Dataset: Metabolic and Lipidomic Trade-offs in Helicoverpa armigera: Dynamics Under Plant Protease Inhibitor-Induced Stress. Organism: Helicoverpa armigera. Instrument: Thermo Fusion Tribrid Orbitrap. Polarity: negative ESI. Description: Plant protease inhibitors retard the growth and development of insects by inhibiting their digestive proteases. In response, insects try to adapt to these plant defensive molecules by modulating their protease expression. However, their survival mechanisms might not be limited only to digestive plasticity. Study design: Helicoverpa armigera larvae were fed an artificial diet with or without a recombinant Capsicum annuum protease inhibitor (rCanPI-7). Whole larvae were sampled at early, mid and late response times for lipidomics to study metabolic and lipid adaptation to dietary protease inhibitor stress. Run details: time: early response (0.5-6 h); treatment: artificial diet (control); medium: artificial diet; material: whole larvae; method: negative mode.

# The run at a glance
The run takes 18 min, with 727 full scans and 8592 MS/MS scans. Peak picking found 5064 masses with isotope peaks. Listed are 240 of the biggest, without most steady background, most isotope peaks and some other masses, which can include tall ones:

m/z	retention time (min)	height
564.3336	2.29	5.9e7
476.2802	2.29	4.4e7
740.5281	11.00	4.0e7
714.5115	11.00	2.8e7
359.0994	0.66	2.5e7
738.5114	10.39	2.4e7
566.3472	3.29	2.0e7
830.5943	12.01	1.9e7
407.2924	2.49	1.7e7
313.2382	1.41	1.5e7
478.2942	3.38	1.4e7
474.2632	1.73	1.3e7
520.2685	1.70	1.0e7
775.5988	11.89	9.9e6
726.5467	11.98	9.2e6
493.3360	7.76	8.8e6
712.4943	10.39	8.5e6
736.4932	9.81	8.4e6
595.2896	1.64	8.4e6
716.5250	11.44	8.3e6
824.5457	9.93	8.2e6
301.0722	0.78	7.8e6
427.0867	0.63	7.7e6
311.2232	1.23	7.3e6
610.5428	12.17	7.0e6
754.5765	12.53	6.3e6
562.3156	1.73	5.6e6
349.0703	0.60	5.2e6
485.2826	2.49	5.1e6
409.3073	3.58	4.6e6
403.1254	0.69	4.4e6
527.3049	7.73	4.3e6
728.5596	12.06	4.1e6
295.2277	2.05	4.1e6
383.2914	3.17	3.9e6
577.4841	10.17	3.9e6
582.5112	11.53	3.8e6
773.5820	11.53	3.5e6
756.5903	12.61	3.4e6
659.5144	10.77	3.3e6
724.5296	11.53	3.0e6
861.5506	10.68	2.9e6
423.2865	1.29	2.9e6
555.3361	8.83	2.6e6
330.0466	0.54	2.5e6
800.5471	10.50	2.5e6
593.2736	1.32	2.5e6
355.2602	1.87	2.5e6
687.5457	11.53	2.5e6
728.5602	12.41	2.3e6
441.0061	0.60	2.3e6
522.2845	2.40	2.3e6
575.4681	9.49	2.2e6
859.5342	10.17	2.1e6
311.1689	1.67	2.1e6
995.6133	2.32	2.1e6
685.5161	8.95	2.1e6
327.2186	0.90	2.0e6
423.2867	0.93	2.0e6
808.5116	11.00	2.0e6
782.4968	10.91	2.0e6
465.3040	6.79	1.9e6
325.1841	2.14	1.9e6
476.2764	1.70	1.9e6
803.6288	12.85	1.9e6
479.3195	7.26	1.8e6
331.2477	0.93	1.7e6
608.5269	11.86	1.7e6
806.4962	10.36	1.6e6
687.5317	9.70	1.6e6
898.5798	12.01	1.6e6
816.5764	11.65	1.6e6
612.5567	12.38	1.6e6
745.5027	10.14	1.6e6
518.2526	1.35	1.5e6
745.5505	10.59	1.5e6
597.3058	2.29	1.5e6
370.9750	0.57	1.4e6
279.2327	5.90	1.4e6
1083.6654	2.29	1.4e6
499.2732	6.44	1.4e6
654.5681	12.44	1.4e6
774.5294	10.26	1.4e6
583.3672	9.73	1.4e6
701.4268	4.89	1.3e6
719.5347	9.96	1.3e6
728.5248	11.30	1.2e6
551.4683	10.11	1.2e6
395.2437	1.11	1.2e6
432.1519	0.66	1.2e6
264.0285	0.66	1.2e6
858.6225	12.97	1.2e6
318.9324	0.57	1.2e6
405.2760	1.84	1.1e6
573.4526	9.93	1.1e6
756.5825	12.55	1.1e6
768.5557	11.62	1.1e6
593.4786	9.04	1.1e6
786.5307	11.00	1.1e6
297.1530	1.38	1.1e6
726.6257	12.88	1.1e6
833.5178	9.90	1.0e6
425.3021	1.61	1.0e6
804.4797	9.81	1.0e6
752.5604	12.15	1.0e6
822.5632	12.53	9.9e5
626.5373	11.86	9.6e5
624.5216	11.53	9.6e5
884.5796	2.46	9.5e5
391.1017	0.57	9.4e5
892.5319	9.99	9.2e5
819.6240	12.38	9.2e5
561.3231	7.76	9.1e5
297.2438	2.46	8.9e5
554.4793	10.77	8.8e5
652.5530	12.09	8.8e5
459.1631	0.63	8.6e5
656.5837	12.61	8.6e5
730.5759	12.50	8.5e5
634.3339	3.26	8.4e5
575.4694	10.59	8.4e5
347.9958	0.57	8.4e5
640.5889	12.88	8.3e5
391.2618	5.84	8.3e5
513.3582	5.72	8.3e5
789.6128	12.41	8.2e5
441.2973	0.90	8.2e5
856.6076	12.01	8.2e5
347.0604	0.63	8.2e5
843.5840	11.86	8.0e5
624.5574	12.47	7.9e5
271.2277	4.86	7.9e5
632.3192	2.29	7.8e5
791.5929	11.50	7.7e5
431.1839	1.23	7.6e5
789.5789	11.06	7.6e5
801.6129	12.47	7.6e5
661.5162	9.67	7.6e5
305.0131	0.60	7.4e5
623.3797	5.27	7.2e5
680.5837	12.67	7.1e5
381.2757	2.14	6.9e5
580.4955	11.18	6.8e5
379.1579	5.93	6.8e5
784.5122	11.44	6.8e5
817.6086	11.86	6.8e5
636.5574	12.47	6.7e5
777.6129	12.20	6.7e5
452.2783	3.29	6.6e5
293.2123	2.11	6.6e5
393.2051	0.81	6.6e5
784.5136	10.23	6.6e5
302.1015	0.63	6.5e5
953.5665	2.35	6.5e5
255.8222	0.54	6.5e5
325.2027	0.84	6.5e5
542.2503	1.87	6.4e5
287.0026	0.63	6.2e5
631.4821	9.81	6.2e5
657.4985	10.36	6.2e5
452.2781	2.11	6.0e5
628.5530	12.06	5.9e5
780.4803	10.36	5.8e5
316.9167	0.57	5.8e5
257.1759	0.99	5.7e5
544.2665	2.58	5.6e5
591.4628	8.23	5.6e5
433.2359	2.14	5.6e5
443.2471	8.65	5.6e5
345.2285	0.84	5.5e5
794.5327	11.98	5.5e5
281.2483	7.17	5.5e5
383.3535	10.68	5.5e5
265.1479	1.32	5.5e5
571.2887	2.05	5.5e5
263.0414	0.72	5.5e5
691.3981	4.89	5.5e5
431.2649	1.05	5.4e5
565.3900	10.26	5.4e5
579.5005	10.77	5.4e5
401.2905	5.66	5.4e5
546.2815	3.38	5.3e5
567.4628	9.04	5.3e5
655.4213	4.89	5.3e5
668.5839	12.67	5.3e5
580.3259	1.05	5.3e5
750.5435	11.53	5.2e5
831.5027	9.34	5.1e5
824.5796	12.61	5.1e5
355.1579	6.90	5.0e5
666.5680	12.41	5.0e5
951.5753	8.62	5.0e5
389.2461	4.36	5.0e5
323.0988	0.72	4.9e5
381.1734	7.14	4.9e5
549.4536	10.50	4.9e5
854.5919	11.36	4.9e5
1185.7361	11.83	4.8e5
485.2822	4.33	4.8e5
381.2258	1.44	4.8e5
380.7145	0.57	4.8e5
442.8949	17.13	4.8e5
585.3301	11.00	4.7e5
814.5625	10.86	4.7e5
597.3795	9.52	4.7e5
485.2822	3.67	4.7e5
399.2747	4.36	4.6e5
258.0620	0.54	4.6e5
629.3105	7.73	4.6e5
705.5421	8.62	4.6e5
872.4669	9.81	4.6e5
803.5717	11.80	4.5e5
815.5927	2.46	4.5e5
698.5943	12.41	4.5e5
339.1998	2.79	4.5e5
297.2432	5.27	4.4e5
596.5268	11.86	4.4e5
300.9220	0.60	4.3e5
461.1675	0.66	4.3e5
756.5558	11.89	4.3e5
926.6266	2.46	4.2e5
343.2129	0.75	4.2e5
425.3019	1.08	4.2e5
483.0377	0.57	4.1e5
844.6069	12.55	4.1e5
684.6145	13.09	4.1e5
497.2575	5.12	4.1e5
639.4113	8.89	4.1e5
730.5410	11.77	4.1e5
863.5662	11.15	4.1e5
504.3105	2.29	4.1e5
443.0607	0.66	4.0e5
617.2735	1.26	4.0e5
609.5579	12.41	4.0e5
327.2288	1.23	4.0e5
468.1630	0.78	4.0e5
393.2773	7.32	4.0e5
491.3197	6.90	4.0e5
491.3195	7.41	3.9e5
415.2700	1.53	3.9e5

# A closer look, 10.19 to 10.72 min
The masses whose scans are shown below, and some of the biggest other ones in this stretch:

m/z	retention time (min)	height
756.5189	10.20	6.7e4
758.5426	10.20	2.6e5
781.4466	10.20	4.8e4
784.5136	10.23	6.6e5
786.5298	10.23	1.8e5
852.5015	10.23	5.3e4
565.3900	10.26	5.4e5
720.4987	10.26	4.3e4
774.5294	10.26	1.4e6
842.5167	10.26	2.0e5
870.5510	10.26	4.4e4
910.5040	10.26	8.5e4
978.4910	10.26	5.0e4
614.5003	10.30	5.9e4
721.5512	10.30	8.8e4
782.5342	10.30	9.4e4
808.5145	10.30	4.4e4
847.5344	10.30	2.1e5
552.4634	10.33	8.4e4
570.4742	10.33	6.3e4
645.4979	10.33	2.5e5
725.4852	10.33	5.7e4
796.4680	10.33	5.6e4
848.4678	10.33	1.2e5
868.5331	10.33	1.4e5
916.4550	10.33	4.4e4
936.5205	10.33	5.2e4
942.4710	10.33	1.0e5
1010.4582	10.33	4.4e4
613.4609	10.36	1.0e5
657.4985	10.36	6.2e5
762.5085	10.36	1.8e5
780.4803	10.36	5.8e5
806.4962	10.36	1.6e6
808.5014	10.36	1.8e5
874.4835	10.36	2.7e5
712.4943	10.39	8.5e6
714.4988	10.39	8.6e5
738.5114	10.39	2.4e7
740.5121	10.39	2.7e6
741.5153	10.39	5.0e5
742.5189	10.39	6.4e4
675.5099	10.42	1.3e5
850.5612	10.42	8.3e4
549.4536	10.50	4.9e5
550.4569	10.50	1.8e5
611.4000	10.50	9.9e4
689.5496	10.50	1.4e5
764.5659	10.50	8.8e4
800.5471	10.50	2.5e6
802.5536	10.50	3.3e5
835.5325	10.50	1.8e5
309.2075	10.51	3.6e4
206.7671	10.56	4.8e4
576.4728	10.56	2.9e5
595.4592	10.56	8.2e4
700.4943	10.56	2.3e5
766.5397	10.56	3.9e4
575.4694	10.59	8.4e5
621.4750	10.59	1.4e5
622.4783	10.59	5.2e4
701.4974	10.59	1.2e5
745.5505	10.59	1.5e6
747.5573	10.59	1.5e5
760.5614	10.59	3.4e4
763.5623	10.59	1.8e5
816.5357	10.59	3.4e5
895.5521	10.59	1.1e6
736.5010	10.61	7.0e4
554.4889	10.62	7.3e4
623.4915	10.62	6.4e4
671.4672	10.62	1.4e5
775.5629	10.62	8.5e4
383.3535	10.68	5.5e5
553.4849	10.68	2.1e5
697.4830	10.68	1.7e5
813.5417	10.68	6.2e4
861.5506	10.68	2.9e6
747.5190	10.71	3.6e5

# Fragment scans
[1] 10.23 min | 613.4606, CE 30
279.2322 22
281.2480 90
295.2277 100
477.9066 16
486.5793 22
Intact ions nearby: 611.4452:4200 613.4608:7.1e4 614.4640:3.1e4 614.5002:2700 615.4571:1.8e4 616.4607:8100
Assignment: C36H66ClO5-; most likely C36H66O5 as [M+Cl]-. No structure assigned. Likely class: Fatty Acyls. Another ion of the same compound would help confirm this.
Peak formulas, by exact mass:
- m/z 279.2322 C18H31O2-
- m/z 281.2480 C18H33O2-
- m/z 295.2277 C18H31O3-

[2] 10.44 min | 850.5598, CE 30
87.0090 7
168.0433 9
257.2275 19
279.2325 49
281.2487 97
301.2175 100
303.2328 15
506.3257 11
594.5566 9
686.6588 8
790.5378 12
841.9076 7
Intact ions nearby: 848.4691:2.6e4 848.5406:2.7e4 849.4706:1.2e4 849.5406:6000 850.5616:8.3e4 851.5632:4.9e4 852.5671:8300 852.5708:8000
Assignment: The fragments point to phosphatidylcholine: PC 18:1_20:5, C46H80NO8P, [M+HCOO]-.
Peak formulas, by exact mass:
- m/z 87.0090 C3H3O3-
- m/z 168.0433 C4H11NO4P-
- m/z 257.2275 C19H29-
- m/z 279.2325 C18H31O2-
- m/z 281.2487 C18H33O2-
- m/z 301.2175 C20H29O2-
- m/z 303.2328 C20H31O2-
- m/z 506.3257 C25H49NO7P-
- m/z 790.5378 C45H77NO8P-

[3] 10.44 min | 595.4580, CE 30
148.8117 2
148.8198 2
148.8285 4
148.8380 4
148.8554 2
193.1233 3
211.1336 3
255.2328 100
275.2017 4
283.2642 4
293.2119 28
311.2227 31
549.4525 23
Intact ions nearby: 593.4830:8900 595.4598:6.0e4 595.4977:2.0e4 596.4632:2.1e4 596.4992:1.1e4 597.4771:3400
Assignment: Tentative composition C35H63O7-.
Peak formulas, by exact mass:
- m/z 255.2328 C16H31O2-
- m/z 275.2017 C18H27O2-
- m/z 293.2119 C18H29O3-
- m/z 311.2227 C18H31O4-
- m/z 549.4525 C34H61O5-

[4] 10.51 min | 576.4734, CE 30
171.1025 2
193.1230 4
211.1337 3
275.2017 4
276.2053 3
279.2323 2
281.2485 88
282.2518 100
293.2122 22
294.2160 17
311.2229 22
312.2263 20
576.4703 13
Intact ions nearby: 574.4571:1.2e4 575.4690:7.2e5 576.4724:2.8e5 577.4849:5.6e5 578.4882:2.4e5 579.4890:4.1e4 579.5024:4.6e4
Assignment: Tentative composition C36H63O5-. What was isolated is the M+1 isotope of that ion.

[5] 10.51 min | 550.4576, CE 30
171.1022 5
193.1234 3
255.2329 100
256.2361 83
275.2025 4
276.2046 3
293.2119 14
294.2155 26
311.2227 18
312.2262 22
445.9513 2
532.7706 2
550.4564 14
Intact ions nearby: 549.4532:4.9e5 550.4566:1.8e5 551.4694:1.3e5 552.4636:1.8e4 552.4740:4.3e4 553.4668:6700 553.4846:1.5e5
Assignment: The ion is C34H61O5-. What was isolated is the M+1 isotope of that ion.

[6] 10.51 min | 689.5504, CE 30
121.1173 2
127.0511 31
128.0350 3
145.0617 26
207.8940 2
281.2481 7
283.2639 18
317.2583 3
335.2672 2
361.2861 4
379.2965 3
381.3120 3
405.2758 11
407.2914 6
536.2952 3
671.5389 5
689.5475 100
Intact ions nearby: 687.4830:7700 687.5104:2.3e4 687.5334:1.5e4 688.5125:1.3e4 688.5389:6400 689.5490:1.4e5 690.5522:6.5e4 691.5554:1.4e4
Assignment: Tentative composition C41H73N2O6-.
Peak formulas, by exact mass:
- m/z 127.0511 C5H7N2O2-
- m/z 128.0350 C5H6NO3-
- m/z 145.0617 C5H9N2O3-
- m/z 281.2481 C18H33O2-
- m/z 283.2639 C18H35O2-
- m/z 317.2583 C20H33N2O-
- m/z 361.2861 C22H37N2O2-
- m/z 379.2965 C22H39N2O3-
- m/z 381.3120 C22H41N2O3-
- m/z 405.2758 C23H37N2O4-
- m/z 407.2914 C23H39N2O4-
- m/z 671.5389 C41H71N2O5-
- m/z 689.5475 C41H73N2O6- (precursor)

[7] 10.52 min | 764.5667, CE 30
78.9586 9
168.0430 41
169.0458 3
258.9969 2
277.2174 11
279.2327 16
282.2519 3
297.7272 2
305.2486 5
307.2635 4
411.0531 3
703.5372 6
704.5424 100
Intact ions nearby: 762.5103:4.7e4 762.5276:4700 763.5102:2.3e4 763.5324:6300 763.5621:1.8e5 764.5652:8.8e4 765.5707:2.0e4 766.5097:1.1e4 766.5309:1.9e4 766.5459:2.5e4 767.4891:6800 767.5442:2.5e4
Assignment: Tentative composition C40H80N2O9P-. What was isolated is the M+1 isotope of that ion.

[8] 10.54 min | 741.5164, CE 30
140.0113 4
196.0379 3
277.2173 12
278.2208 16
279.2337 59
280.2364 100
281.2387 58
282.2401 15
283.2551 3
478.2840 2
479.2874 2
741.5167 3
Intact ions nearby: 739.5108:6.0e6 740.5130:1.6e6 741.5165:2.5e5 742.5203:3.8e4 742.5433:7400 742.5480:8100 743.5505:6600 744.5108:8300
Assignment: The ion is C38H75N2NaO8P-. Another ion of the same compound would help confirm this.
Peak formulas, by exact mass:
- m/z 277.2173 C18H29O2-
- m/z 279.2337 C18H31O2-
- m/z 741.5167 C38H75N2NaO8P- (precursor)

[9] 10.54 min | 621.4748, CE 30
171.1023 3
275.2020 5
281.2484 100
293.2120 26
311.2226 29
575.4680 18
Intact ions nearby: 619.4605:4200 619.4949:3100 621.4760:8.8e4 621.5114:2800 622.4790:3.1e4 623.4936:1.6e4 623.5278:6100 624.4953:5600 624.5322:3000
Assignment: Tentative composition C37H65O7-.
Peak formulas, by exact mass:
- m/z 275.2020 C18H27O2-
- m/z 281.2484 C18H33O2-
- m/z 293.2120 C18H29O3-
- m/z 311.2226 C18H31O4-
- m/z 575.4680 C36H63O5-

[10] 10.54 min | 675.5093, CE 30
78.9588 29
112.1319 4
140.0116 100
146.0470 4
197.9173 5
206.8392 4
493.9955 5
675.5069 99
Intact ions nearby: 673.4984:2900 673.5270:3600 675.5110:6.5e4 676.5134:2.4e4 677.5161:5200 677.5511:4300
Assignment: C36H72N2O7P-; most likely C36H73N2O7P as [M-H]-. No structure assigned.
Peak formulas, by exact mass:
- m/z 78.9588 O3P-
- m/z 140.0116 C2H7NO4P-
- m/z 675.5069 C36H72N2O7P- (precursor)

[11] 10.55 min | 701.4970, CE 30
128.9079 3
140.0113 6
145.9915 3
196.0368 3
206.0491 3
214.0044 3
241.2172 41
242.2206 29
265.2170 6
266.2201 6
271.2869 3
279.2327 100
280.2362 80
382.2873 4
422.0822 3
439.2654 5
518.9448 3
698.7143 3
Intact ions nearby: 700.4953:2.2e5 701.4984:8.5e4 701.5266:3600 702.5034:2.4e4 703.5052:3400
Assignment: Tentative composition C38H71NO8P-.

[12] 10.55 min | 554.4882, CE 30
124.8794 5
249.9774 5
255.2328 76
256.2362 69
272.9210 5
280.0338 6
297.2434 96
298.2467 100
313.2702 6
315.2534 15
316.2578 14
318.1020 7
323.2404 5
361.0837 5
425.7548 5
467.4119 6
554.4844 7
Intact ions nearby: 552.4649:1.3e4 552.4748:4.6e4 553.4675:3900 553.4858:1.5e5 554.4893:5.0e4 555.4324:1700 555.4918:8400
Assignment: The ion is C34H65O5-. What was isolated is the M+1 isotope of that ion.

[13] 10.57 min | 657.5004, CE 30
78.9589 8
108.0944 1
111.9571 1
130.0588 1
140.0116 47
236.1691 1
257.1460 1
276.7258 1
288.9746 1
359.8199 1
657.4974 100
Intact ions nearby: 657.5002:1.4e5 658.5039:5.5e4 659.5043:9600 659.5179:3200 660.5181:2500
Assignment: Likely the lipid PE-Cer 34:2;O2 (C36H71N2O6P, [M-H]-). A better scan would help confirm this.
Peak formulas, by exact mass:
- m/z 78.9589 O3P-
- m/z 140.0116 C2H7NO4P-
- m/z 657.4974 C36H70N2O6P- (precursor)

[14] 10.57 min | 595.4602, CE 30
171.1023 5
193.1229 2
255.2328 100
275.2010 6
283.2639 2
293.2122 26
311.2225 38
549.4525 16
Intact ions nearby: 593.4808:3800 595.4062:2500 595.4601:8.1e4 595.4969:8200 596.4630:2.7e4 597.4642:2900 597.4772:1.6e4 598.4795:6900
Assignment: Tentative composition C35H63O7-.
Peak formulas, by exact mass:
- m/z 171.1023 C9H15O3-
- m/z 255.2328 C16H31O2-
- m/z 275.2010 C18H27O2-
- m/z 293.2122 C18H29O3-
- m/z 311.2225 C18H31O4-
- m/z 549.4525 C34H61O5-

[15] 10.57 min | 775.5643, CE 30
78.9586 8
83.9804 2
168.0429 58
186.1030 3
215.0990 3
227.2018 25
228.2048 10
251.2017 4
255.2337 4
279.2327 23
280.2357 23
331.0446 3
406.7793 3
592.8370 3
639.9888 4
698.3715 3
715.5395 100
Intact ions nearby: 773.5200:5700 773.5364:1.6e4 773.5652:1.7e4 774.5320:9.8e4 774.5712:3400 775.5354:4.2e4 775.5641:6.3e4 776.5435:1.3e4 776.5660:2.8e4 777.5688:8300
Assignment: Likely the lipid SM 35:2;O3 (C40H79N2O7P, [M+HCOO]-).
Peak formulas, by exact mass:
- m/z 78.9586 O3P-
- m/z 168.0429 C4H11NO4P-
- m/z 227.2018 C14H27O2-
- m/z 251.2017 C16H27O2-
- m/z 279.2327 C18H31O2-
- m/z 715.5395 C39H76N2O7P-

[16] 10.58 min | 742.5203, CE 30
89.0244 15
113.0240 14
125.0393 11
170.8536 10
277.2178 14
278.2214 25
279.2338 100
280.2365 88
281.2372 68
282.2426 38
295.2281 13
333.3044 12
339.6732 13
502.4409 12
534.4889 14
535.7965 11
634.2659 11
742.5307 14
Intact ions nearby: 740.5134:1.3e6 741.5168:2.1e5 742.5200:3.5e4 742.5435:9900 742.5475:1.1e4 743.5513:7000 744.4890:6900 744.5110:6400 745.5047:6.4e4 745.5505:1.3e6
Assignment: No annotation.

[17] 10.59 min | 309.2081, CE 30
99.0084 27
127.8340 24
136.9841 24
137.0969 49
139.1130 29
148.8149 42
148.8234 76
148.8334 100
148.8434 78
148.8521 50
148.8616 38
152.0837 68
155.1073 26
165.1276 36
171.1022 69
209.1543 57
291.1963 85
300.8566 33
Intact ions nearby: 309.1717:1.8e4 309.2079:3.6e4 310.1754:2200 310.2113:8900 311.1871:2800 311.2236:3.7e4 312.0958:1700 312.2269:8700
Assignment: The ion is C18H29O4-.
Peak formulas, by exact mass:
- m/z 99.0084 C4H3O3-
- m/z 137.0969 C9H13O-
- m/z 139.1130 C9H15O-
- m/z 152.0837 C9H12O2-•
- m/z 155.1073 C9H15O2-
- m/z 165.1276 C11H17O-
- m/z 171.1022 C9H15O3-
- m/z 209.1543 C13H21O2-
- m/z 291.1963 C18H27O3-

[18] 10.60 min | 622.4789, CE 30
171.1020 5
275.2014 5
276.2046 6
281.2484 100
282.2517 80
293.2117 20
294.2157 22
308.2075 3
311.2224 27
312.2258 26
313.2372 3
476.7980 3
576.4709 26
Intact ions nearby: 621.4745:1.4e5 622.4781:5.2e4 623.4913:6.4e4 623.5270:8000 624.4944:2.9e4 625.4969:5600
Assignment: Tentative composition C37H65O7-. What was isolated is the M+1 isotope of that ion.

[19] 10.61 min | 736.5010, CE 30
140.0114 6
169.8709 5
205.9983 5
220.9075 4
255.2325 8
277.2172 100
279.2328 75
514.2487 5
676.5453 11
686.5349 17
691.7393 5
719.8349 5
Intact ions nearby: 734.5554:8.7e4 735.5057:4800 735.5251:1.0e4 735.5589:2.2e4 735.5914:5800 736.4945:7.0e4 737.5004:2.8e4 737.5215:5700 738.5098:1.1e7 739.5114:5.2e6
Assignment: Ranked ion formulas (unconfirmed): C41H70NO10- 0.51. The first would be C41H71NO10 as [M-H]-. Assuming C41H70NO10-: fragment formulas: 279.2328 C18H31O2-, 277.2172 C18H29O2-, 255.2325 C16H31O2-.

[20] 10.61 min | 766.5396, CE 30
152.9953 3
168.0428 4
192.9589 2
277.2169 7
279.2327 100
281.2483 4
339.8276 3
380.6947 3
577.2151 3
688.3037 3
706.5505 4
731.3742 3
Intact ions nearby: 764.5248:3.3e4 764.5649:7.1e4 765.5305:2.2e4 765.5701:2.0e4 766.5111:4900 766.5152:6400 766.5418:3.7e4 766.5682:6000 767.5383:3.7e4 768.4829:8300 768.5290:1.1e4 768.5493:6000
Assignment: The ion is C43H77NO8P-. Likely class: Glycerophospholipids.
Peak formulas, by exact mass:
- m/z 168.0428 C4H11NO4P-
- m/z 277.2169 C18H29O2-
- m/z 279.2327 C18H31O2-

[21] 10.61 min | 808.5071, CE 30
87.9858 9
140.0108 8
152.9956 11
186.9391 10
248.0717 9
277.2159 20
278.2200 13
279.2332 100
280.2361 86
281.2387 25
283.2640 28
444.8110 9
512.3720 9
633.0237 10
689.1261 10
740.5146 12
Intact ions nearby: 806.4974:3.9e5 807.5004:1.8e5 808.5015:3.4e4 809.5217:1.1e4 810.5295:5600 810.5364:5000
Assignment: Tentative composition C42H76NNaO10P-. Another ion of the same compound would help confirm this.

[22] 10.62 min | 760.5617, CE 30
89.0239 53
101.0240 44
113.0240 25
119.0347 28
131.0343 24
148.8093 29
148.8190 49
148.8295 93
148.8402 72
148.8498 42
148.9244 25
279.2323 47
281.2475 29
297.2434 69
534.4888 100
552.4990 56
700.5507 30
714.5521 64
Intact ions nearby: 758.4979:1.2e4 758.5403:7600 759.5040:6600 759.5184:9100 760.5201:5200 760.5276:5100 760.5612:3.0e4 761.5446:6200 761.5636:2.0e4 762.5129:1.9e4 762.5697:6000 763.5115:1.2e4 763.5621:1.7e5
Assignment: No confident match or formula.

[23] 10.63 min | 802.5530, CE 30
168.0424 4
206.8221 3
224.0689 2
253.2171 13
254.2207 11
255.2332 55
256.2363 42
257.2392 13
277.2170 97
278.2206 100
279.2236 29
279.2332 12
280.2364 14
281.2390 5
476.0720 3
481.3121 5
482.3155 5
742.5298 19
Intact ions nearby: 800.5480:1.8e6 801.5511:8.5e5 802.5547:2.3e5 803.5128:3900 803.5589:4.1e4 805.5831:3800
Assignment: Tentative composition C43H79NO10P-. What was isolated is the M+2 isotope of that ion.

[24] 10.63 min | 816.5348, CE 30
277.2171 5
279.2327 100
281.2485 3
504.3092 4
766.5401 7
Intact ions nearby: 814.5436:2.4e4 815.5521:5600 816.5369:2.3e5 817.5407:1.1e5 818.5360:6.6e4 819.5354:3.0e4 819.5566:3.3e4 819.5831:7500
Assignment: Tentative composition C44H80ClNO8P-.
Peak formulas, by exact mass:
- m/z 277.2171 C18H29O2-
- m/z 279.2327 C18H31O2-

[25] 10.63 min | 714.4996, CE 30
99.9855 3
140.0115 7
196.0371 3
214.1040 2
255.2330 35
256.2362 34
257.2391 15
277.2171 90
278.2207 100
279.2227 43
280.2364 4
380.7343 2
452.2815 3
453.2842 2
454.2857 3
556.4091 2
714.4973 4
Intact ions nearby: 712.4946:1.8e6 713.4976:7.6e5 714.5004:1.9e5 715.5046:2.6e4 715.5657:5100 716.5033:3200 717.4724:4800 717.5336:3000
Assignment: Tentative composition C39H71NO8P-. What was isolated is the M+2 isotope of that ion.

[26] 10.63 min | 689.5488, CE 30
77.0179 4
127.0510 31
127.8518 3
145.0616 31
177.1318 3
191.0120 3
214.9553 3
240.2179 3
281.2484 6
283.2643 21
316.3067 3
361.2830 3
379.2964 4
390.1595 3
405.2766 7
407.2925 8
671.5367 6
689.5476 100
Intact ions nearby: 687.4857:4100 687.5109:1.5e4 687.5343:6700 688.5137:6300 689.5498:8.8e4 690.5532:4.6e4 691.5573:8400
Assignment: Tentative composition C41H73N2O6-.
Peak formulas, by exact mass:
- m/z 127.0510 C5H7N2O2-
- m/z 145.0616 C5H9N2O3-
- m/z 281.2484 C18H33O2-
- m/z 283.2643 C18H35O2-
- m/z 379.2964 C22H39N2O3-
- m/z 405.2766 C23H37N2O4-
- m/z 407.2925 C23H39N2O4-
- m/z 671.5367 C41H71N2O5-
- m/z 689.5476 C41H73N2O6- (precursor)

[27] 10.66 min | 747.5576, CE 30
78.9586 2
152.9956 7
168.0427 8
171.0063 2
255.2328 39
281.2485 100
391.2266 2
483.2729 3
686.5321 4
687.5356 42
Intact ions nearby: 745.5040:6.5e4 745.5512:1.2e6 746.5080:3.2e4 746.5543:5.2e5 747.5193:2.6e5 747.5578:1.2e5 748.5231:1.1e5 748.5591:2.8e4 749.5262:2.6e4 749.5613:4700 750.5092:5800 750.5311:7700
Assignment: Likely the lipid SM 34:2;O2 (C39H77N2O6P, [M+HCOO]-). What was isolated is the M+2 isotope of that ion. The spectrum may be mixed.

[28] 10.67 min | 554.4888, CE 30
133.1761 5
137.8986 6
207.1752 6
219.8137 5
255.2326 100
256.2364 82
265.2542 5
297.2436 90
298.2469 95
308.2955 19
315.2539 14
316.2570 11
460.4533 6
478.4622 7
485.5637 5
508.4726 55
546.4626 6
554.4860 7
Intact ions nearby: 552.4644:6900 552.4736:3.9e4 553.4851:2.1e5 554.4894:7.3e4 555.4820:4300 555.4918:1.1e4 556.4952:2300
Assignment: The ion is C34H65O5-. What was isolated is the M+1 isotope of that ion.

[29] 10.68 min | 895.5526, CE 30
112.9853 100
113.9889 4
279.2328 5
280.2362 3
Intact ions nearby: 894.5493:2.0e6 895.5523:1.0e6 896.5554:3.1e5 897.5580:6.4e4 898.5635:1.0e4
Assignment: Tentative composition C45H84O15P-. Another ion of the same compound would help confirm this. Much of the strong signal is not assigned to this ion.

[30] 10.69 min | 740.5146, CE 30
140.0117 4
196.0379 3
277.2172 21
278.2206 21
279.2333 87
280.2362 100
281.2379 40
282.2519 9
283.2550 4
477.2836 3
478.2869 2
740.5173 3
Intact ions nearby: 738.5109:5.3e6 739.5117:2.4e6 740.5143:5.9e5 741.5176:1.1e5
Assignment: The ion is C41H73NO8P-. What was isolated is the M+2 isotope of that ion.

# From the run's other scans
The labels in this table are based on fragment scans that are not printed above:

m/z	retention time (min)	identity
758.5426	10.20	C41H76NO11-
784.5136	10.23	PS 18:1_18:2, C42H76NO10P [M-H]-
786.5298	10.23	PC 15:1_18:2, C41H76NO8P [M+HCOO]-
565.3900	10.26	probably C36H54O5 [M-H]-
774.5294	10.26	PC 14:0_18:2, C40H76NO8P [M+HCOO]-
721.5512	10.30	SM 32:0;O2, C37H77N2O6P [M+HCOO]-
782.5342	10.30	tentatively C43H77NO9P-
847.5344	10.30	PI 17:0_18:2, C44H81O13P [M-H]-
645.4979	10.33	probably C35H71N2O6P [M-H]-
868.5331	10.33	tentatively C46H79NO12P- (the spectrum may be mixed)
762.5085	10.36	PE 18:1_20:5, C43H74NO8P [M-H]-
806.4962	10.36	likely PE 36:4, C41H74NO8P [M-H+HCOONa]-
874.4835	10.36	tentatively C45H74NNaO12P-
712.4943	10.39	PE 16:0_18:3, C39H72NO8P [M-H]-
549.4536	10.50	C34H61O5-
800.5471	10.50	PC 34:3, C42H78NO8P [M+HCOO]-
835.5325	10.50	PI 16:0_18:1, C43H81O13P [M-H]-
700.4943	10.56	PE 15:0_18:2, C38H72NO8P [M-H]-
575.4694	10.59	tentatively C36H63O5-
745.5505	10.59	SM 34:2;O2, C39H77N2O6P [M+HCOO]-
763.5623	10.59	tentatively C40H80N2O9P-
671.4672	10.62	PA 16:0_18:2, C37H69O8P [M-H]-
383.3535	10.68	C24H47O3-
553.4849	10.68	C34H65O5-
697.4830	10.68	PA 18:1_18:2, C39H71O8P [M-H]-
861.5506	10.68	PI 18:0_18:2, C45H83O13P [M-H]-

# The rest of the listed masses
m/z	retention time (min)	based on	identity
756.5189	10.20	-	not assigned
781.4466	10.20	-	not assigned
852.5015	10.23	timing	probably [M-H+HCOONa]- of the molecule that gives 784.5136 (PS 18:1_18:2)
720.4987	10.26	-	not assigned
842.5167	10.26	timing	probably [M+HCOO+HCOONa]- of the molecule that gives 774.5294 (PC 14:0_18:2)
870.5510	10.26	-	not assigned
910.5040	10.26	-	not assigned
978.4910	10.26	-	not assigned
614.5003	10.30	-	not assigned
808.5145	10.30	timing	probably [M-H+HCOONa]- of the molecule that gives 786.5298 (PC 15:1_18:2)
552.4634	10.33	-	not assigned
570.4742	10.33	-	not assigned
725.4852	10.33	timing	probably [M-H+HCOONa]- of the molecule that gives 657.4985 (likely PE-Cer 34:2;O2)
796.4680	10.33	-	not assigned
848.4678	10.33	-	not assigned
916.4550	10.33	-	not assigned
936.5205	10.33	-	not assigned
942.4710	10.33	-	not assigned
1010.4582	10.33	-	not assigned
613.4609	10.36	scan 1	probably C36H66O5 [M+Cl]-
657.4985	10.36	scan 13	likely PE-Cer 34:2;O2, C36H71N2O6P [M-H]-
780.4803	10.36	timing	probably [M-H+HCOONa]- of the molecule that gives 712.4943 (PE 16:0_18:3)
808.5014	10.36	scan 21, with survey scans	probably an isotope peak of 806.4962, and not the ion that its scan alone suggests
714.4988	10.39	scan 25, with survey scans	probably an isotope peak of 712.4943
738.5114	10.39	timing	probably [M-H]- of the molecule that gives 806.4962 (likely PE 36:4)
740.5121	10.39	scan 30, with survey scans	probably an isotope peak of 738.5114
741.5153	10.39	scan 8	probably C38H75N2NaO8P-
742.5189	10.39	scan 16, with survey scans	probably an isotope peak of 738.5114
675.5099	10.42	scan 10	probably C36H73N2O7P [M-H]-
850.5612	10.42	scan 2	PC 18:1_20:5, C46H80NO8P [M+HCOO]-
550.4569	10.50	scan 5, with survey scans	probably an isotope peak of 549.4536
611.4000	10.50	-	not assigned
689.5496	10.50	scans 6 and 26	tentatively C41H73N2O6-
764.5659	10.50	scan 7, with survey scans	probably an isotope peak of 763.5623
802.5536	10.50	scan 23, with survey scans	probably an isotope peak of 800.5471
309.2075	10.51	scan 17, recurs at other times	C18H29O4- (perhaps background, or a peak's tail)
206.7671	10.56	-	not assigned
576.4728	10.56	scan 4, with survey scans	probably an isotope peak of 575.4694
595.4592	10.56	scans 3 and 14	tentatively C35H63O7-
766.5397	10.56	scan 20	C43H77NO8P-
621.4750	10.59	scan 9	tentatively C37H65O7-
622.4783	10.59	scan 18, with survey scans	probably an isotope peak of 621.4750
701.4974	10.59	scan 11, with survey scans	probably an isotope peak of 700.4943
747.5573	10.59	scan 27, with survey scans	probably an isotope peak of 745.5505
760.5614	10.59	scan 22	not assigned
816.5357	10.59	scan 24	tentatively C44H80ClNO8P-
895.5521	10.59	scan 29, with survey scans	probably an isotope peak of 894.5490, and not the ion that its scan alone suggests
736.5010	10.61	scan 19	not assigned
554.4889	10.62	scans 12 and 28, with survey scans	probably an isotope peak of 553.4849
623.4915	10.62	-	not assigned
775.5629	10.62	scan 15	likely SM 35:2;O3, C40H79N2O7P [M+HCOO]-
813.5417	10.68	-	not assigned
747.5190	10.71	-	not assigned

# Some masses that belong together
- At 10.23 min, 2 masses probably come from one molecule, PS 18:1_18:2 (C42H76NO10P): 784.5136 [M-H]- and 852.5015 [M-H+HCOONa]-.
- At 10.23 min, 2 masses probably come from one molecule, PC 15:1_18:2 (C41H76NO8P): 786.5298 [M+HCOO]- and 808.5145 [M-H+HCOONa]-.
- At 10.26 min, 2 masses probably come from one molecule, PC 14:0_18:2 (C40H76NO8P): 774.5294 [M+HCOO]- and 842.5167 [M+HCOO+HCOONa]-.
- At 10.36 min, 2 masses probably come from one molecule, likely PE-Cer 34:2;O2 (C36H71N2O6P): 657.4985 [M-H]- and 725.4852 [M-H+HCOONa]-.
- At 10.36 min, 2 masses probably come from one molecule, likely PE 36:4 (C41H74NO8P): 806.4962 [M-H+HCOONa]- and 738.5114 [M-H]-.
- At 10.39 min, 2 masses probably come from one molecule, PE 16:0_18:3 (C39H72NO8P): 712.4943 [M-H]- and 780.4803 [M-H+HCOONa]-.